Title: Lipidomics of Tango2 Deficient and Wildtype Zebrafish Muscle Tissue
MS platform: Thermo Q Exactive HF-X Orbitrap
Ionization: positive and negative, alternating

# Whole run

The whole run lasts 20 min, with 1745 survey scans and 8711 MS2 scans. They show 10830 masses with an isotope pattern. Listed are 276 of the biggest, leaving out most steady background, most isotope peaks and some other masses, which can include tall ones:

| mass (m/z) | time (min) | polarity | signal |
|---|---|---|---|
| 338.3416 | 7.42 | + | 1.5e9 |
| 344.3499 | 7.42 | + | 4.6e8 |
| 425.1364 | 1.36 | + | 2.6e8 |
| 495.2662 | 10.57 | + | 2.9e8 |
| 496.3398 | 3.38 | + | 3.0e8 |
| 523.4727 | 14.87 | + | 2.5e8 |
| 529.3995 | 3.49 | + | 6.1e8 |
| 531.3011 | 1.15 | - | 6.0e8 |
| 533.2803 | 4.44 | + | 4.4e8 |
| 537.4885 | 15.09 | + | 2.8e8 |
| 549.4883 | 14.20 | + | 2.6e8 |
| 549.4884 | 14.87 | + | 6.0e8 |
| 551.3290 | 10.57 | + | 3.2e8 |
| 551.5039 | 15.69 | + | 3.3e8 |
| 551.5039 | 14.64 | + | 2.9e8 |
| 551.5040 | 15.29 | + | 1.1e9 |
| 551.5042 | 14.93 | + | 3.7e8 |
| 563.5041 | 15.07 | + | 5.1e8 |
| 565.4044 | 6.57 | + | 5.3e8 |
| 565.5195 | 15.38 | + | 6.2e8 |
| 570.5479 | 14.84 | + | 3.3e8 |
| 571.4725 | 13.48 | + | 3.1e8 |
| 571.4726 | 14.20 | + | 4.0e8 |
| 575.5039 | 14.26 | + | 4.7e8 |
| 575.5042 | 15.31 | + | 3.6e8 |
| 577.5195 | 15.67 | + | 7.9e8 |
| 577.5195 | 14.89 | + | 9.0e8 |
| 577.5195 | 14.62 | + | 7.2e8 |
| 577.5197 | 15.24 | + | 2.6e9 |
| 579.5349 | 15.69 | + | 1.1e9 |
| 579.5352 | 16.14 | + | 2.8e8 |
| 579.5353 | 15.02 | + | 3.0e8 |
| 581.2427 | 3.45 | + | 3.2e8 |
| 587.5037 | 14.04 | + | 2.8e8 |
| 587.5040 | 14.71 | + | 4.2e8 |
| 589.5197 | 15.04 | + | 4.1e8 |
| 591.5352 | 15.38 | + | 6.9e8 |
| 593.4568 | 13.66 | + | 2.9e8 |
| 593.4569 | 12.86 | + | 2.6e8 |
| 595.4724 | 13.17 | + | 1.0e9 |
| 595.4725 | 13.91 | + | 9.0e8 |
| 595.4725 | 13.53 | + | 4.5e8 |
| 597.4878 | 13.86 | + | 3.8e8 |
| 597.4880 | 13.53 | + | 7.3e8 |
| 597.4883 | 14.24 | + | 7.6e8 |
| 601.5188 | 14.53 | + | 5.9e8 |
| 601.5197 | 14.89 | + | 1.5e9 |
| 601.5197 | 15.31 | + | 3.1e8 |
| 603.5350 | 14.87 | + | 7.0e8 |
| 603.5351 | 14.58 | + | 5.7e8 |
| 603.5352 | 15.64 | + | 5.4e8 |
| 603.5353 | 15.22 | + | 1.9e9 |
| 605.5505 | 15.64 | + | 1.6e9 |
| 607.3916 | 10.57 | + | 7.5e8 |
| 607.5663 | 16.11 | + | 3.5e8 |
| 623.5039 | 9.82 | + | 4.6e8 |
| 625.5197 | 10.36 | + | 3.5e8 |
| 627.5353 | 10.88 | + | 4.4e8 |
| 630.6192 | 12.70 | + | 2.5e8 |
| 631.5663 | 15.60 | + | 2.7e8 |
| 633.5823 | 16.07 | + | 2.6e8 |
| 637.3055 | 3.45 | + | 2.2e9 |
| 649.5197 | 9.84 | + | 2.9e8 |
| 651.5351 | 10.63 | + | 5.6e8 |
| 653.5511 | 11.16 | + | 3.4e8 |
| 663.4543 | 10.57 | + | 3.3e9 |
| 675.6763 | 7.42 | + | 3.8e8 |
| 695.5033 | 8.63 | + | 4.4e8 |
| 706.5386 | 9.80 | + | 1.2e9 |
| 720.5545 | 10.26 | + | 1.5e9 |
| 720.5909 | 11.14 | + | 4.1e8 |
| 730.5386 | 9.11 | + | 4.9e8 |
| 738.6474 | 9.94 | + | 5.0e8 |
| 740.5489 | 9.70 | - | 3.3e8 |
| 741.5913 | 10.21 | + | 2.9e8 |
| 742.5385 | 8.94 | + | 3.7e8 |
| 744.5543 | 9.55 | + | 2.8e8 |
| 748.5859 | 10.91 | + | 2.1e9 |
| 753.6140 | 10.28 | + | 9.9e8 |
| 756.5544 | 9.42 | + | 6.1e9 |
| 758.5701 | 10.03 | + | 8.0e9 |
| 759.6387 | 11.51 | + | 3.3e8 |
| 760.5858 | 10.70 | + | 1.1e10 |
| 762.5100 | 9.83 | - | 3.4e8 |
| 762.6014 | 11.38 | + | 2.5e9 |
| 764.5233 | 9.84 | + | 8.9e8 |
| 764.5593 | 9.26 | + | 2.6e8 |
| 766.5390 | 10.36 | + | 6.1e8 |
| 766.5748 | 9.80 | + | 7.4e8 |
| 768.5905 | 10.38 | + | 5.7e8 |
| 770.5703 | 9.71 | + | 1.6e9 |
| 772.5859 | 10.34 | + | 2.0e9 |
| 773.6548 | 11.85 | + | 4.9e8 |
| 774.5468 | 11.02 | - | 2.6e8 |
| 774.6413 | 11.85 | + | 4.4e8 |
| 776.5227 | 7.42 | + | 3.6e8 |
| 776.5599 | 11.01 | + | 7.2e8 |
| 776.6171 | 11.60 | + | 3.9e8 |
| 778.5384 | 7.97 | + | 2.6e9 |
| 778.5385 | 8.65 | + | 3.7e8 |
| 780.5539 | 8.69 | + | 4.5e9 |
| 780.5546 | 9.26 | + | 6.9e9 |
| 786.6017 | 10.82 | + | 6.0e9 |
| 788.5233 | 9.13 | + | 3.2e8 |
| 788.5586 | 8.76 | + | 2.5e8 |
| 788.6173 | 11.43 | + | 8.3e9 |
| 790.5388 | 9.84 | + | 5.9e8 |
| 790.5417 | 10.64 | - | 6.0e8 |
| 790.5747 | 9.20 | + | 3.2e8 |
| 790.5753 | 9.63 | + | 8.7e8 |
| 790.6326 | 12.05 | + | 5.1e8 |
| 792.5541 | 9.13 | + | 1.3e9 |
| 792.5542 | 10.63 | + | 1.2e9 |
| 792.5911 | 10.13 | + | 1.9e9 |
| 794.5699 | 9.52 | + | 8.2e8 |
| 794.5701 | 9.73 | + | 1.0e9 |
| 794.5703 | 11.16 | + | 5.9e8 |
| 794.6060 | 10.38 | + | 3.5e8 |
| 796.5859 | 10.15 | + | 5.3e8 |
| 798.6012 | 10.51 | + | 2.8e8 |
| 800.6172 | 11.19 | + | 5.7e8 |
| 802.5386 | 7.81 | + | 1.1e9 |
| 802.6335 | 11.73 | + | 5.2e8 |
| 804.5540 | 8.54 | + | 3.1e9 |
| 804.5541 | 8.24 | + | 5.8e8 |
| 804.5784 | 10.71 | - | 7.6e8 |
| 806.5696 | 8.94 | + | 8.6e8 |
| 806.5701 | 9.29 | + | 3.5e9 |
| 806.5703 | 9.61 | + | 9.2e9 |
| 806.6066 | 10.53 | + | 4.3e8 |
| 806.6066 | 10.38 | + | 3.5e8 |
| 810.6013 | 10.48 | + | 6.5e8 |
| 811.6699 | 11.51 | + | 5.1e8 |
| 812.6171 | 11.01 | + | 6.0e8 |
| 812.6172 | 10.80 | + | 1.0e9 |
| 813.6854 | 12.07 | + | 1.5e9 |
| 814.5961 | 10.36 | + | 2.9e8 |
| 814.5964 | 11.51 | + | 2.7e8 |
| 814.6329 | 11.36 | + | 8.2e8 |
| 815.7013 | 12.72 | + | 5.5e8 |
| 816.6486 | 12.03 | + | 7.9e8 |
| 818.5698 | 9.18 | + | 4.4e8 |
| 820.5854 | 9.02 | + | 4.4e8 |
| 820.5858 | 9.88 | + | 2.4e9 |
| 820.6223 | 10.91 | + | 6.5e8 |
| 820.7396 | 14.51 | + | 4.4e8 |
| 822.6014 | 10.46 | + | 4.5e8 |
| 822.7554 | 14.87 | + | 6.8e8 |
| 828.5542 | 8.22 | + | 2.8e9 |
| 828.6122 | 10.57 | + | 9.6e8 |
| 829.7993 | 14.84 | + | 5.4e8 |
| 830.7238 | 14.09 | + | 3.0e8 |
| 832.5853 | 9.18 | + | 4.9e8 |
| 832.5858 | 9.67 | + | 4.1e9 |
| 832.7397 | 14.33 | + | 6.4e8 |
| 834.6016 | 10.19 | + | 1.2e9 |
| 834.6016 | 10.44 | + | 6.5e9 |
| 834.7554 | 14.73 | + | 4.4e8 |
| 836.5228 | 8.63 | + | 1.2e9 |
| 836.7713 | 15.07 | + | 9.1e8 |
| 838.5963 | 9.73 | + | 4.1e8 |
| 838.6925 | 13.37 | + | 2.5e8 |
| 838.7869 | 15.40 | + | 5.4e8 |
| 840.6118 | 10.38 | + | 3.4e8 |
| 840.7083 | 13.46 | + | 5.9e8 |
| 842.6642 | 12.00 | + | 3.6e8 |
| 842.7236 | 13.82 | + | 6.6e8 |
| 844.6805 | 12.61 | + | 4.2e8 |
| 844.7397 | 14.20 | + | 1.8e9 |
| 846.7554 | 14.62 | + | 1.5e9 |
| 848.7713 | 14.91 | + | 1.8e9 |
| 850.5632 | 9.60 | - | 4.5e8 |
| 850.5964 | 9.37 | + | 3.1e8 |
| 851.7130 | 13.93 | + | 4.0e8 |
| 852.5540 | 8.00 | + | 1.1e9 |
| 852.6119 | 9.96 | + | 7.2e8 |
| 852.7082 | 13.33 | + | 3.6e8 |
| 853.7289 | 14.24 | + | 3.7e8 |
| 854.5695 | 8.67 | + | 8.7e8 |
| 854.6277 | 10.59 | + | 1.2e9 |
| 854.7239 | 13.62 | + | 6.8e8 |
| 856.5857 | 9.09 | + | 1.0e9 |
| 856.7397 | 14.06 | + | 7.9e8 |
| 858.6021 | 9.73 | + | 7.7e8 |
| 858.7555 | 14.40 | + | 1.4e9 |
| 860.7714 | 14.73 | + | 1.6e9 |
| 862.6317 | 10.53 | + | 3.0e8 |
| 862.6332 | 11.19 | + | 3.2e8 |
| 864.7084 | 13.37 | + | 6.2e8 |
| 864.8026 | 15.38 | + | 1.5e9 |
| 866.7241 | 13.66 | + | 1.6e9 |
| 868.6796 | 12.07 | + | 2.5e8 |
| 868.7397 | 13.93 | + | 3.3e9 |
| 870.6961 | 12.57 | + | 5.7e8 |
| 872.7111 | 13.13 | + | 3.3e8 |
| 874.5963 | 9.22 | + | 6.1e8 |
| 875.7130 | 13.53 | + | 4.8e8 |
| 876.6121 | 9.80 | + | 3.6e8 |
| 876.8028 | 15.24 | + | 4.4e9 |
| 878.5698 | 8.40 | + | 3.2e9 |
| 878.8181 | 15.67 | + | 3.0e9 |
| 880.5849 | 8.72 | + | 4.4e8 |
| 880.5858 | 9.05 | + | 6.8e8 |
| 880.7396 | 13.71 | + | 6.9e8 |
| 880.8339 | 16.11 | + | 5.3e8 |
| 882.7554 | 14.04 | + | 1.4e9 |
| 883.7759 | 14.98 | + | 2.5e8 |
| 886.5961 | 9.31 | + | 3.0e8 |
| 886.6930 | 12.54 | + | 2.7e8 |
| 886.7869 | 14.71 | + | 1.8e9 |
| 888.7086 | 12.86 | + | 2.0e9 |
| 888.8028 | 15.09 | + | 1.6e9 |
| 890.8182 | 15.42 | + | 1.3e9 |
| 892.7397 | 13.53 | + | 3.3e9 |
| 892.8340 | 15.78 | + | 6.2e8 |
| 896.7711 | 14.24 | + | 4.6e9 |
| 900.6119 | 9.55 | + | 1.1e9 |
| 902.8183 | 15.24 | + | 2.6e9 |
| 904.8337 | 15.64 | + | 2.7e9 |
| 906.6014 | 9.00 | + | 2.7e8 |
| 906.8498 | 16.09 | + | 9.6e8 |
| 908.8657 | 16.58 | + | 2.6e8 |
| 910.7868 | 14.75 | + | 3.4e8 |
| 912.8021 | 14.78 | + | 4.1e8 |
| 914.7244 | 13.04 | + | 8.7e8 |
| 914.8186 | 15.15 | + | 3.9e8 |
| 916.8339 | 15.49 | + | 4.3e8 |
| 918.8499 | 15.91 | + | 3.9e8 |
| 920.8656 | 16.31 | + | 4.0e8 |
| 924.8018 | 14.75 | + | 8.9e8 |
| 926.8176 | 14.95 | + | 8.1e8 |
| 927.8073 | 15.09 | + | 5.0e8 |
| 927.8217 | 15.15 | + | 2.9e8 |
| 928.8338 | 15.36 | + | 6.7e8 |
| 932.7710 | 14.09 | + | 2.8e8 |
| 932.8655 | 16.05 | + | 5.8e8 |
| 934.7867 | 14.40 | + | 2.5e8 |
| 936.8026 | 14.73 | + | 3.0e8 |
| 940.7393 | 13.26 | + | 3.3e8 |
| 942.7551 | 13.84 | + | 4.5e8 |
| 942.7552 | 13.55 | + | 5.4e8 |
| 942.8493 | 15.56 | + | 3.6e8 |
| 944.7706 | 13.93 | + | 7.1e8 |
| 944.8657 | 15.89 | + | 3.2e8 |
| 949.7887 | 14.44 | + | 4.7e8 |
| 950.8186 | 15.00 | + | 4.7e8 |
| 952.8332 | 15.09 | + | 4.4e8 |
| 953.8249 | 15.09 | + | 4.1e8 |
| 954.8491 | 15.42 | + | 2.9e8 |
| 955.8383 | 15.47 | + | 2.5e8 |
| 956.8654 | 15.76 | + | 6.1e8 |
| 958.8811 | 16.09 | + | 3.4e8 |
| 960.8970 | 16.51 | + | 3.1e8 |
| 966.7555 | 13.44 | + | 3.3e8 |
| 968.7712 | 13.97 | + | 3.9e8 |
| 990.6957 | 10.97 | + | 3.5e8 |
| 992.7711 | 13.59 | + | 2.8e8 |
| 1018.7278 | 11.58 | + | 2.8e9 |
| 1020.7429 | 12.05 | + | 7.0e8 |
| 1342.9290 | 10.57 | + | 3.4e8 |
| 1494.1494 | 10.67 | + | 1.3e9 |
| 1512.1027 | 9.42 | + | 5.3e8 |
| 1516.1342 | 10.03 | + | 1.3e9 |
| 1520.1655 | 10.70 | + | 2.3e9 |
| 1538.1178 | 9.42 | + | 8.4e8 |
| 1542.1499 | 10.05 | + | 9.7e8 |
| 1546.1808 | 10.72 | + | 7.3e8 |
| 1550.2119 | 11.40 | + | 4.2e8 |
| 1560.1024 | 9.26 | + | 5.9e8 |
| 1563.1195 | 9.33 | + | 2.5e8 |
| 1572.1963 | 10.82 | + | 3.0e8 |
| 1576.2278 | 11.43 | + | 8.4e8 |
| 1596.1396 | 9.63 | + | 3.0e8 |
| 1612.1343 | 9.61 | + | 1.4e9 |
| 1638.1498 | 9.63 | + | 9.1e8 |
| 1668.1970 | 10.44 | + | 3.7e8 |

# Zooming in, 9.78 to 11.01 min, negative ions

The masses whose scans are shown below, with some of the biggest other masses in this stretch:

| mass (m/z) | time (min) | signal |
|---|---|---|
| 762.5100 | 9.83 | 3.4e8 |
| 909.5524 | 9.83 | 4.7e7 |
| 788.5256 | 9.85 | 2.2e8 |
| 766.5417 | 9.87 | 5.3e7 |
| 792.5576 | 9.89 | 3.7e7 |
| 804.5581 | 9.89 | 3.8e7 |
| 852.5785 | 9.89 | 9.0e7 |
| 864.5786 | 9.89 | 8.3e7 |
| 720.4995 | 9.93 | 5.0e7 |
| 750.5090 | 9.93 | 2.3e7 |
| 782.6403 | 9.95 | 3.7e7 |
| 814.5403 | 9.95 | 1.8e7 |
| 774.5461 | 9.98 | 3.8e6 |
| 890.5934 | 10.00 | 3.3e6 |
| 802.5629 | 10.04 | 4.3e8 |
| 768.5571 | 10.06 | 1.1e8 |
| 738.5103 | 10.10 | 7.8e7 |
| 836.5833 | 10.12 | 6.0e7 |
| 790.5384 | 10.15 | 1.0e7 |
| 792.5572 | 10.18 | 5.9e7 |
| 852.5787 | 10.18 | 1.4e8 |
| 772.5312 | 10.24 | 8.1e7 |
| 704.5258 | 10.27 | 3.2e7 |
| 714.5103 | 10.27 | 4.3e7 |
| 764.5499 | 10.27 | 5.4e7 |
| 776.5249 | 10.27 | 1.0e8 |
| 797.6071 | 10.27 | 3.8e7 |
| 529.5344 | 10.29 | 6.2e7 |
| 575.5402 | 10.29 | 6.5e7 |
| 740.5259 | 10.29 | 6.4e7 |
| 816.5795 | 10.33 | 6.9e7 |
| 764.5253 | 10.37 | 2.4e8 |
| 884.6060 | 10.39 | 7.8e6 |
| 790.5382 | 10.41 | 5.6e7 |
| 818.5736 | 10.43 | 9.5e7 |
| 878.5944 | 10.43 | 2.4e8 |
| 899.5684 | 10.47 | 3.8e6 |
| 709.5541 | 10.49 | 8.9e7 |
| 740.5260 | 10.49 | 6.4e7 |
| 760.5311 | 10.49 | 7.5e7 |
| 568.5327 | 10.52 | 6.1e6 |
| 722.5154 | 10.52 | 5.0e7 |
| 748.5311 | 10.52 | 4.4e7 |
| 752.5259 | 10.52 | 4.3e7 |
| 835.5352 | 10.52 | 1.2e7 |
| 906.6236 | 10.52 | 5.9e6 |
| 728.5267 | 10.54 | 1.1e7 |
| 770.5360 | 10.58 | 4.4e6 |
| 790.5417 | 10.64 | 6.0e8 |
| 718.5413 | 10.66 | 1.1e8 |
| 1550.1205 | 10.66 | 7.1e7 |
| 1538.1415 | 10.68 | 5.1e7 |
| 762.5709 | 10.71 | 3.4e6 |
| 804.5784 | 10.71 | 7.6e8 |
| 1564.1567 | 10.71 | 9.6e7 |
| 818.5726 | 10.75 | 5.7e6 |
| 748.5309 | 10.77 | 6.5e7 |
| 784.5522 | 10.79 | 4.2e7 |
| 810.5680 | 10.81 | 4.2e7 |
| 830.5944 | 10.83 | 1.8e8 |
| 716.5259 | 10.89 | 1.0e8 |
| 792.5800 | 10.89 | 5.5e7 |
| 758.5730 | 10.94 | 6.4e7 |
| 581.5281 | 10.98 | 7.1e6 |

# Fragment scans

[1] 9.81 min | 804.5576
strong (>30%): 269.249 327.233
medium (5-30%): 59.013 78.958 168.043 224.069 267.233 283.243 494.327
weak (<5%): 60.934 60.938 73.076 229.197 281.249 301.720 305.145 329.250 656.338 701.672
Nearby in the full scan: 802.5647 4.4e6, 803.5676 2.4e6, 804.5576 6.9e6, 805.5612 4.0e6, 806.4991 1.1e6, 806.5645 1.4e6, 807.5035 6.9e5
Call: Likely formula C46H80NO8P ([M-H]-, ion C46H79NO8P-). Confidence 0.92.
Peak assignments: 494.327 = C24H49NO7P- | 327.233 = C22H31O2- | 283.243 = C21H31- | 269.249 = C17H33O2- | 267.233 = C17H31O2- | 224.069 = C7H15NO5P- | 168.043 = C4H11NO4P-

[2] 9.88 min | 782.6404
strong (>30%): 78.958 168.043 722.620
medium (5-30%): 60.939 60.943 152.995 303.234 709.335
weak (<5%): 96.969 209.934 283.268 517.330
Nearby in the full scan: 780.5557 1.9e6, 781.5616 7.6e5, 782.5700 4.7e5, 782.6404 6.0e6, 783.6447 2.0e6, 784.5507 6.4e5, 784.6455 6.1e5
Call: Precursor loses C2H4O2 to 722.620. Small ions: 168.043 C6H6N3O3-.

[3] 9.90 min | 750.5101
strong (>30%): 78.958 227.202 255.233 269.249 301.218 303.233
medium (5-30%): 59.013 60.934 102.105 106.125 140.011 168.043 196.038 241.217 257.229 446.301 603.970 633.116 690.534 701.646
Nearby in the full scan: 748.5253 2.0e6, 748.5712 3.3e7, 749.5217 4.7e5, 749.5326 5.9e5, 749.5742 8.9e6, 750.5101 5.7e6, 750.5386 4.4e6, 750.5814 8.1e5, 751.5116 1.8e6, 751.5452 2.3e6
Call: Level 3: PE 17:0_20:5 | C42H74NO8P | [M-H]-.
Peak assignments: 301.218 = C20H29O2- | 269.249 = C17H33O2- | 257.229 = C19H29- | 255.233 = C16H31O2- | 241.217 = C15H29O2- | 227.202 = C14H27O2- | 196.038 = C5H11NO5P- | 168.043 = C4H11NO4P-

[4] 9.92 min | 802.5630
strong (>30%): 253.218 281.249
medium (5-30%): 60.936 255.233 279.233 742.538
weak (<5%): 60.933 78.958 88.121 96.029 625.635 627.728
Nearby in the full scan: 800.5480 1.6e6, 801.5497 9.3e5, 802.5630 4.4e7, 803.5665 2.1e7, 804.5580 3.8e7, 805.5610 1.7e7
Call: phosphatidylcholine; PC 16:1_18:1; C42H80NO8P; [M+HCOO]-.
Peak assignments: 279.233 = C18H31O2- | 253.218 = C16H29O2-

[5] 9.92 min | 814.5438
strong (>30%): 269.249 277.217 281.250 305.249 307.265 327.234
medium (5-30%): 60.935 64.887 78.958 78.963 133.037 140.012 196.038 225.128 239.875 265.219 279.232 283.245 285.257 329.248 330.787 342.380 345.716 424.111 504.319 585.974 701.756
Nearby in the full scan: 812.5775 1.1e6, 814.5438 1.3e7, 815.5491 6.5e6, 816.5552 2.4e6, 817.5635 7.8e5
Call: phosphatidylethanolamine; PE 42:8; C47H78NO8P; [M-H]-.
Peak assignments: 327.234 = C22H31O2- | 307.265 = C20H35O2- | 283.245 = C21H31- | 281.250 = C18H33O2- | 269.249 = C17H33O2- | 265.219 = C17H29O2- | 196.038 = C5H11NO5P- | 140.012 = C2H7NO4P-

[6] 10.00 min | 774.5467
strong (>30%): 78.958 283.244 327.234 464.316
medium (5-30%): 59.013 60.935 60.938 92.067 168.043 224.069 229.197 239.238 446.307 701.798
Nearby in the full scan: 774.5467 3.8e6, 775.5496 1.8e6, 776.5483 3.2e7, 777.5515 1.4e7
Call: Likely formula C45H78NO7P ([M-H]-, ion C45H77NO7P-). Confidence 0.96.
Peak assignments: 464.316 = C23H47NO6P- | 446.307 = C23H45NO5P- | 327.234 = C22H31O2- | 283.244 = C21H31- | 229.197 = C17H25- | 224.069 = C7H15NO5P- | 168.043 = C4H11NO4P-

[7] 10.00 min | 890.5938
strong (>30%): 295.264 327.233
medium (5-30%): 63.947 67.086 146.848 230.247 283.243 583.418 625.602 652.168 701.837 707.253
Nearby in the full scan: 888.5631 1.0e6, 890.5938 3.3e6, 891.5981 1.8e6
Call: Tentative composition C50H85NO10P-.

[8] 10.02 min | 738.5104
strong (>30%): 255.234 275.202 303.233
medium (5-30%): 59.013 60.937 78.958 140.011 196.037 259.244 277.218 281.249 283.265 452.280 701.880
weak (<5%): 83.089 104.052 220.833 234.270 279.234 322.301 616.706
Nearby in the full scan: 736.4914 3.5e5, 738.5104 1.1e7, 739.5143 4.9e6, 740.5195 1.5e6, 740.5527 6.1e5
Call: Level 3: PE 16:0_20:4 | C41H74NO8P | [M-H]-.
Peak assignments: 452.280 = C21H43NO7P- | 303.233 = C20H31O2- | 283.265 = C18H35O2- | 281.249 = C18H33O2- | 279.234 = C18H31O2- | 277.218 = C18H29O2- | 275.202 = C18H27O2- | 259.244 = C19H31- | 255.234 = C16H31O2- | 104.052 = C7H6N-

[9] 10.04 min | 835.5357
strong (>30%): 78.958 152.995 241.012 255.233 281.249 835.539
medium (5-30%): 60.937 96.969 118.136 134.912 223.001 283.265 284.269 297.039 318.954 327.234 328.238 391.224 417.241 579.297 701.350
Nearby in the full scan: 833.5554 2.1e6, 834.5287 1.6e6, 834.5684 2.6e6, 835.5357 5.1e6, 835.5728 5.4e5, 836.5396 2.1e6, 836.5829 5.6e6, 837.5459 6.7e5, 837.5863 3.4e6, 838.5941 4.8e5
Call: The fragments point to phosphatidylinositol: PI 16:0_18:1, C43H81O13P, [M-H]-. Chain lengths come from the fragments; sn-positions and double-bond positions are open.
Peak assignments: 835.539 = precursor | 579.297 = C27H48O11P- | 327.234 = C22H31O2- | 297.039 = C9H14O9P- | 283.265 = C18H35O2- | 281.249 = C18H33O2- | 255.233 = C16H31O2- | 241.012 = C6H10O8P- | 223.001 = C6H8O7P-

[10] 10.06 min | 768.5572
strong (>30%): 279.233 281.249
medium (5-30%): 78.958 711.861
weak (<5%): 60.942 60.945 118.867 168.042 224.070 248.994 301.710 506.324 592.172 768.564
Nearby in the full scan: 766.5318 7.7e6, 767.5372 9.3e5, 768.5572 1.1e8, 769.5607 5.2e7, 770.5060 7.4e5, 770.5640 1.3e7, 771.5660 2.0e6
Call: Likely formula C43H80NO8P ([M-H]-, ion C43H79NO8P-). Confidence 0.99. Likely class: Glycerophospholipids.
Possible structures for C43H80NO8P [M-H]- (probability): PE-NMe2(18:2(9Z,12Z)/18:1(9Z)), CCCCCC=CCC=CCCCCCCCC(=O)OCC(COP(=O)(O)OCCN(C)C)OC(=O)CCCCCCCC=CCCCCCCCC (0.14) | PE-NMe2(18:1(9Z)/18:2(9Z,12Z)), CCCCCC=CCC=CCCCCCCCC(=O)OC(COC(=O)CCCCCCCC=CCCCCCCCC)COP(=O)(O)OCCN(C)C (0.03) | other (0.83)
Peak assignments: 768.564 = precursor | 281.249 = C18H33O2- | 279.233 = C18H31O2-

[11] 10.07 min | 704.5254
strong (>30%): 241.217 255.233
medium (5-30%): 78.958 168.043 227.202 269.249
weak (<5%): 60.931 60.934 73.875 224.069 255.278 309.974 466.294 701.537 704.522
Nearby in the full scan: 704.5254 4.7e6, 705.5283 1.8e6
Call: Likely formula C38H76NO8P ([M-H]-, ion C38H75NO8P-). Confidence 0.99.
Possible structures for C38H76NO8P [M-H]- (probability): PE-NMe2(16:0/15:0), CCCCCCCCCCCCCCCC(=O)OCC(COP(=O)(O)OCCN(C)C)OC(=O)CCCCCCCCCCCCCC (0.13) | other (0.87)
Peak assignments: 704.522 = precursor | 269.249 = C17H33O2- | 255.233 = C16H31O2- | 241.217 = C15H29O2- | 227.202 = C14H27O2- | 168.043 = C4H11NO4P-

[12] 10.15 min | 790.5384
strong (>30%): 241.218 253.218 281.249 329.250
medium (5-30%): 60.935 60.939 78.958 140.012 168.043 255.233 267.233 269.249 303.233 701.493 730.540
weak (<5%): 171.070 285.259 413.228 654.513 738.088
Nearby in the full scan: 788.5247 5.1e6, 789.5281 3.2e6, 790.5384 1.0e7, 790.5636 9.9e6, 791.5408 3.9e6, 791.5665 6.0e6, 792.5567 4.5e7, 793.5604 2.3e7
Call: Lipid: PE 18:1_22:5 (C45H78NO8P, [M-H]-). Chain lengths come from the fragments; sn-positions and double-bond positions are open.
Peak assignments: 701.493 = C42H70O6P- (loss of C3H7NO2) | 329.250 = C22H33O2- | 303.233 = C20H31O2- | 285.259 = C21H33- | 281.249 = C18H33O2- | 269.249 = C17H33O2- | 267.233 = C17H31O2- | 255.233 = C16H31O2- | 253.218 = C16H29O2- | 241.218 = C15H29O2- | 140.012 = C2H7NO4P-

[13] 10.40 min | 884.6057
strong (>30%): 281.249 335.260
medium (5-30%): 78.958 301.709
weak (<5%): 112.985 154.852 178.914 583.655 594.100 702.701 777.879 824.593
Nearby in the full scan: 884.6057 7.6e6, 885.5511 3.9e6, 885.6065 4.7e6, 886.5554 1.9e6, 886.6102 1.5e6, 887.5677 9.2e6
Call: Tentative composition C48H87NO11P-. This ion alone may not settle the call. Confidence 0.88.
Peak assignments: 335.260 = C21H35O3- | 281.249 = C18H33O2-

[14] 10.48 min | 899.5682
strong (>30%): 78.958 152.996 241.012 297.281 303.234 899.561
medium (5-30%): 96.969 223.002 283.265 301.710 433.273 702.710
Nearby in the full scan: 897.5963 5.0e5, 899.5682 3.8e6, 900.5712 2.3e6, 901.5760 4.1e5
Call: [M-H]- of PI 19:0_20:4, C48H85O13P (rule-based lipid annotation). Chain lengths come from the fragments; sn-positions and double-bond positions are open.
Peak assignments: 899.561 = precursor | 433.273 = C22H42O6P- | 303.234 = C20H31O2- | 297.281 = C19H37O2- | 283.265 = C18H35O2- | 241.012 = C6H10O8P- | 223.002 = C6H8O7P- | 152.996 = C3H6O5P-

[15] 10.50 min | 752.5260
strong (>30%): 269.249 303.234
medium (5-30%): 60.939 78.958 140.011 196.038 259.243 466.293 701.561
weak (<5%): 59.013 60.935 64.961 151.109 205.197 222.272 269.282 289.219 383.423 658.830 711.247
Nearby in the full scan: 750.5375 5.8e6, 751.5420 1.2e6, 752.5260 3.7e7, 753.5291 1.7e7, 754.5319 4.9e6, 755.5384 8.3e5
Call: Fragments are those of a phosphatidylethanolamine. Mass fits PE 17:0_20:4, C42H76NO8P, as [M-H]-. Chain lengths come from the fragments; sn-positions and double-bond positions are open.
Peak assignments: 303.234 = C20H31O2- | 269.249 = C17H33O2- | 259.243 = C19H31- | 140.011 = C6H4O4-•

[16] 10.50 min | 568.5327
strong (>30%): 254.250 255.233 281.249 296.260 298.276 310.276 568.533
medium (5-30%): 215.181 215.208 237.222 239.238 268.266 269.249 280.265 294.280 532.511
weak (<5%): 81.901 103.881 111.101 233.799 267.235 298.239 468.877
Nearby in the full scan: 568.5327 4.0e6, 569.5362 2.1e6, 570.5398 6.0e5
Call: Likely formula C35H71NO4 ([M-H]-, ion C35H70NO4-). Confidence 0.97.
Peak assignments: 568.533 = precursor | 532.511 = C35H66NO2- (loss of 2 H2O) | 310.276 = C19H36NO2- | 298.276 = C18H36NO2- | 296.260 = C18H34NO2- | 281.249 = C18H33O2- | 280.265 = C18H34NO- | 269.249 = C17H33O2- | 268.266 = C17H34NO- | 267.235 = C17H31O2- | 255.233 = C16H31O2- | 254.250 = C16H32NO- | 215.181 = C16H23-

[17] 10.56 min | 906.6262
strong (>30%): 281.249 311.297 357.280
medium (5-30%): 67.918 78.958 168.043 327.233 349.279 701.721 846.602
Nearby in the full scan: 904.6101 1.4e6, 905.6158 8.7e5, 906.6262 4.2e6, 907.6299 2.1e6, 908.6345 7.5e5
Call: Lipid: PC 42:6 (C50H88NO8P, [M+HCOO]-).
Peak assignments: 357.280 = C24H37O2- | 349.279 = C25H35N-• | 327.233 = C15H36O5P- | 311.297 = C20H39O2- | 281.249 = C18H33O2- | 168.043 = C8H8O4-•

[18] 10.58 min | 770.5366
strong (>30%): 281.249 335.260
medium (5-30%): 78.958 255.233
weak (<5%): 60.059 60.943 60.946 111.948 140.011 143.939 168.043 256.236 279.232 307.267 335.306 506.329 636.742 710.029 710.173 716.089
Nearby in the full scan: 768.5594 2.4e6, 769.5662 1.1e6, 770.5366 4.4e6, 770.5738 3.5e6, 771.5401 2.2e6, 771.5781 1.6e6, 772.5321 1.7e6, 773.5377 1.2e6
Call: Tentative composition C42H77NO9P-. This ion alone may not settle the call. Confidence 0.77.
Peak assignments: 335.260 = C21H35O3- | 281.249 = C18H33O2- | 255.233 = C16H31O2-

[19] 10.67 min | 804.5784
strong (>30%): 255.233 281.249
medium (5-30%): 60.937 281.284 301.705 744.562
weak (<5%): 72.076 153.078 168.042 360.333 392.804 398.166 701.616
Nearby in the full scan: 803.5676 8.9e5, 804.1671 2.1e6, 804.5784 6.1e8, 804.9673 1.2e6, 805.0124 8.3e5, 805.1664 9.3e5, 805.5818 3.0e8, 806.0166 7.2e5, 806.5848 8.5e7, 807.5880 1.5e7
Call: Fragments are those of a phosphatidylcholine. Mass fits PC 16:0_18:1, C42H82NO8P, as [M+HCOO]-.
Peak assignments: 281.249 = C18H33O2- | 255.233 = C16H31O2-

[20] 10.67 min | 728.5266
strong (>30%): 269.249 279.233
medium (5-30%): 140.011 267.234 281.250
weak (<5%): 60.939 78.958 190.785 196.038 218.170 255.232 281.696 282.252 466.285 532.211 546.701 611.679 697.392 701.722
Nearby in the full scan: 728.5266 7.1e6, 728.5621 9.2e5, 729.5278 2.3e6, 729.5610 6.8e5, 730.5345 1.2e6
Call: [M-H]- of PE 17:0_18:2, C40H76NO8P (rule-based lipid annotation).
Peak assignments: 281.250 = C18H33O2- | 279.233 = C18H31O2- | 269.249 = C17H33O2- | 267.234 = C17H31O2-

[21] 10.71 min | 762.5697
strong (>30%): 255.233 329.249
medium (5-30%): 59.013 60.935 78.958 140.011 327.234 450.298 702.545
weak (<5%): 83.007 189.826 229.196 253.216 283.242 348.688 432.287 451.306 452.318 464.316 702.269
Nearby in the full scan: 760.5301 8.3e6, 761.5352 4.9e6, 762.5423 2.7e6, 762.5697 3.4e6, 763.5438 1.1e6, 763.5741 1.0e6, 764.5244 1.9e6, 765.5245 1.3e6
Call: Likely formula C40H80NO7P ([M+HCOO]-, ion C41H81NO9P-). Confidence 0.83.
Peak assignments: 702.545 = C39H77NO7P- (loss of C2H4O2) | 464.316 = C23H47NO6P- | 329.249 = C22H33O2- | 327.234 = C22H31O2- | 255.233 = C16H31O2-

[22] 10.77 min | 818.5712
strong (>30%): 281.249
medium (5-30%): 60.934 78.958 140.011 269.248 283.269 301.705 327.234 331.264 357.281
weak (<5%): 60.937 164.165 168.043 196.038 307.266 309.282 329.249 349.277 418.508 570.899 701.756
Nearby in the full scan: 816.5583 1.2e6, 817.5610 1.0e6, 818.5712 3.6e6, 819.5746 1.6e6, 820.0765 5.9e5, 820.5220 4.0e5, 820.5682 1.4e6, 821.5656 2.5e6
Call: Likely the lipid PE 40:3 (C45H84NO8P, [M+Na-2H]-). This ion alone may not settle the call. Confidence 0.74.
Peak assignments: 357.281 = C24H37O2- | 349.277 = C22H37O3- | 331.264 = C20H36NaO2- | 327.234 = C22H31O2- | 281.249 = C18H33O2-

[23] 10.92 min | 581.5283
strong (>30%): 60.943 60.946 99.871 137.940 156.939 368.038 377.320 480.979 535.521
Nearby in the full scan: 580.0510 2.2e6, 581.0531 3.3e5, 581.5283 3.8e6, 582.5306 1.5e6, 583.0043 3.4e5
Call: Likely inorganic or metal-containing ion. Confidence 0.65.

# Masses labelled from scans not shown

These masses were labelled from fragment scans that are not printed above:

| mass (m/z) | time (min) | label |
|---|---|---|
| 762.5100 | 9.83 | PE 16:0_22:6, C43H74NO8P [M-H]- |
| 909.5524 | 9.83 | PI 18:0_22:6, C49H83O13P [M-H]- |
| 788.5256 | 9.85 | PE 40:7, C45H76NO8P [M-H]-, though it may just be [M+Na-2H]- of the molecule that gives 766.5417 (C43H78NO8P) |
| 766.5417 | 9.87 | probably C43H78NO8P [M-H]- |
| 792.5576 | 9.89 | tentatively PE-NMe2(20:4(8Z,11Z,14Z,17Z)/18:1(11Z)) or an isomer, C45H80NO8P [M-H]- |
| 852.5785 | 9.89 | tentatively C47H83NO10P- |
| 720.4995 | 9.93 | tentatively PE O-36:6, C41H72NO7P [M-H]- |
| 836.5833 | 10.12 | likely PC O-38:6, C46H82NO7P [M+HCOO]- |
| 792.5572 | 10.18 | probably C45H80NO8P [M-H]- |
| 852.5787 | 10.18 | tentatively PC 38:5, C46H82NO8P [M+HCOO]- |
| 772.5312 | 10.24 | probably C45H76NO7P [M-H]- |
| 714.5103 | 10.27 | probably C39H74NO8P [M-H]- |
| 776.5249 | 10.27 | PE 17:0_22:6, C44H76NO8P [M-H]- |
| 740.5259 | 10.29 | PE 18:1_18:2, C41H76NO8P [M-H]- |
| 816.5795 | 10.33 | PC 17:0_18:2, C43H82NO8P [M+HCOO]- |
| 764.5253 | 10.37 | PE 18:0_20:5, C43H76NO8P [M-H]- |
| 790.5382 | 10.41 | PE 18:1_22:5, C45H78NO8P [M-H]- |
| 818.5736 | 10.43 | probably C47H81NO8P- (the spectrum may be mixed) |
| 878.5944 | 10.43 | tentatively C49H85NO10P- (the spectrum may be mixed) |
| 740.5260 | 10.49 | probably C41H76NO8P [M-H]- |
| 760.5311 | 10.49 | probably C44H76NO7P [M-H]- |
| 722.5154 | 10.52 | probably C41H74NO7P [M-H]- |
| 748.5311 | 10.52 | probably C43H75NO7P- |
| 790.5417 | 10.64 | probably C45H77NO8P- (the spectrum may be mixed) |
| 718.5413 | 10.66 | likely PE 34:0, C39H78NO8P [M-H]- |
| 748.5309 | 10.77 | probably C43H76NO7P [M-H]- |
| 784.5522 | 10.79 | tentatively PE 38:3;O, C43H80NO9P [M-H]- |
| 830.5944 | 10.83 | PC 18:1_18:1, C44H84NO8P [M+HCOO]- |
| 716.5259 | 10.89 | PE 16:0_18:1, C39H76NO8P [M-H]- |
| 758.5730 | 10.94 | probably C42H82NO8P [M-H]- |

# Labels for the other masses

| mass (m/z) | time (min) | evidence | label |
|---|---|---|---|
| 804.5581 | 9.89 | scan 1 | probably C46H80NO8P [M-H]- |
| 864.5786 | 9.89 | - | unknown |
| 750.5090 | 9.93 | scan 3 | PE 17:0_20:5, C42H74NO8P [M-H]- |
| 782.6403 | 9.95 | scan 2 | unknown |
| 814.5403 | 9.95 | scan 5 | PE 42:8, C47H78NO8P [M-H]- |
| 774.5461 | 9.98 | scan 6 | probably C45H78NO7P [M-H]- |
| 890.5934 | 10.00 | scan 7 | tentatively C50H85NO10P- |
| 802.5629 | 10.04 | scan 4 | PC 16:1_18:1, C42H80NO8P [M+HCOO]- |
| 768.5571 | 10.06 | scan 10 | probably C43H80NO8P [M-H]- |
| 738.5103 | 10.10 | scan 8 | PE 16:0_20:4, C41H74NO8P [M-H]- |
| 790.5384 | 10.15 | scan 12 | PE 18:1_22:5, C45H78NO8P [M-H]- |
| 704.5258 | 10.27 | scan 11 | probably C38H76NO8P [M-H]- |
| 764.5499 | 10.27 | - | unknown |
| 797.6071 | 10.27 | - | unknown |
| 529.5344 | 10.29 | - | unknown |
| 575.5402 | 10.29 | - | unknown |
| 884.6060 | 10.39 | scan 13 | tentatively C48H87NO11P- |
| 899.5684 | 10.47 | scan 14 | PI 19:0_20:4, C48H85O13P [M-H]- |
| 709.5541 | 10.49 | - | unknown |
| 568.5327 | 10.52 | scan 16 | probably C35H71NO4 [M-H]- |
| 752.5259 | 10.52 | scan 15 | PE 17:0_20:4, C42H76NO8P [M-H]- |
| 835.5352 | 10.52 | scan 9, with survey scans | probably an isotope peak of 834.5317, and not the ion that its scan alone suggests |
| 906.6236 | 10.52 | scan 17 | PC 42:6, C50H88NO8P [M+HCOO]- |
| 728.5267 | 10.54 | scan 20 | PE 17:0_18:2, C40H76NO8P [M-H]- |
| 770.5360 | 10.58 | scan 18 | tentatively C42H77NO9P- |
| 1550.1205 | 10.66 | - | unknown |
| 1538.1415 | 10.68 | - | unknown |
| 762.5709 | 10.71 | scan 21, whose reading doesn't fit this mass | unknown |
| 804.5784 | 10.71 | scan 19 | PC 16:0_18:1, C42H82NO8P [M+HCOO]- |
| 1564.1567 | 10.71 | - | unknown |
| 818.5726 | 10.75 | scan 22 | likely PE 40:3, C45H84NO8P [M+Na-2H]- |
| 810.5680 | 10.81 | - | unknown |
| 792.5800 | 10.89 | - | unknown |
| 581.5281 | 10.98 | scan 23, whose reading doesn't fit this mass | unknown |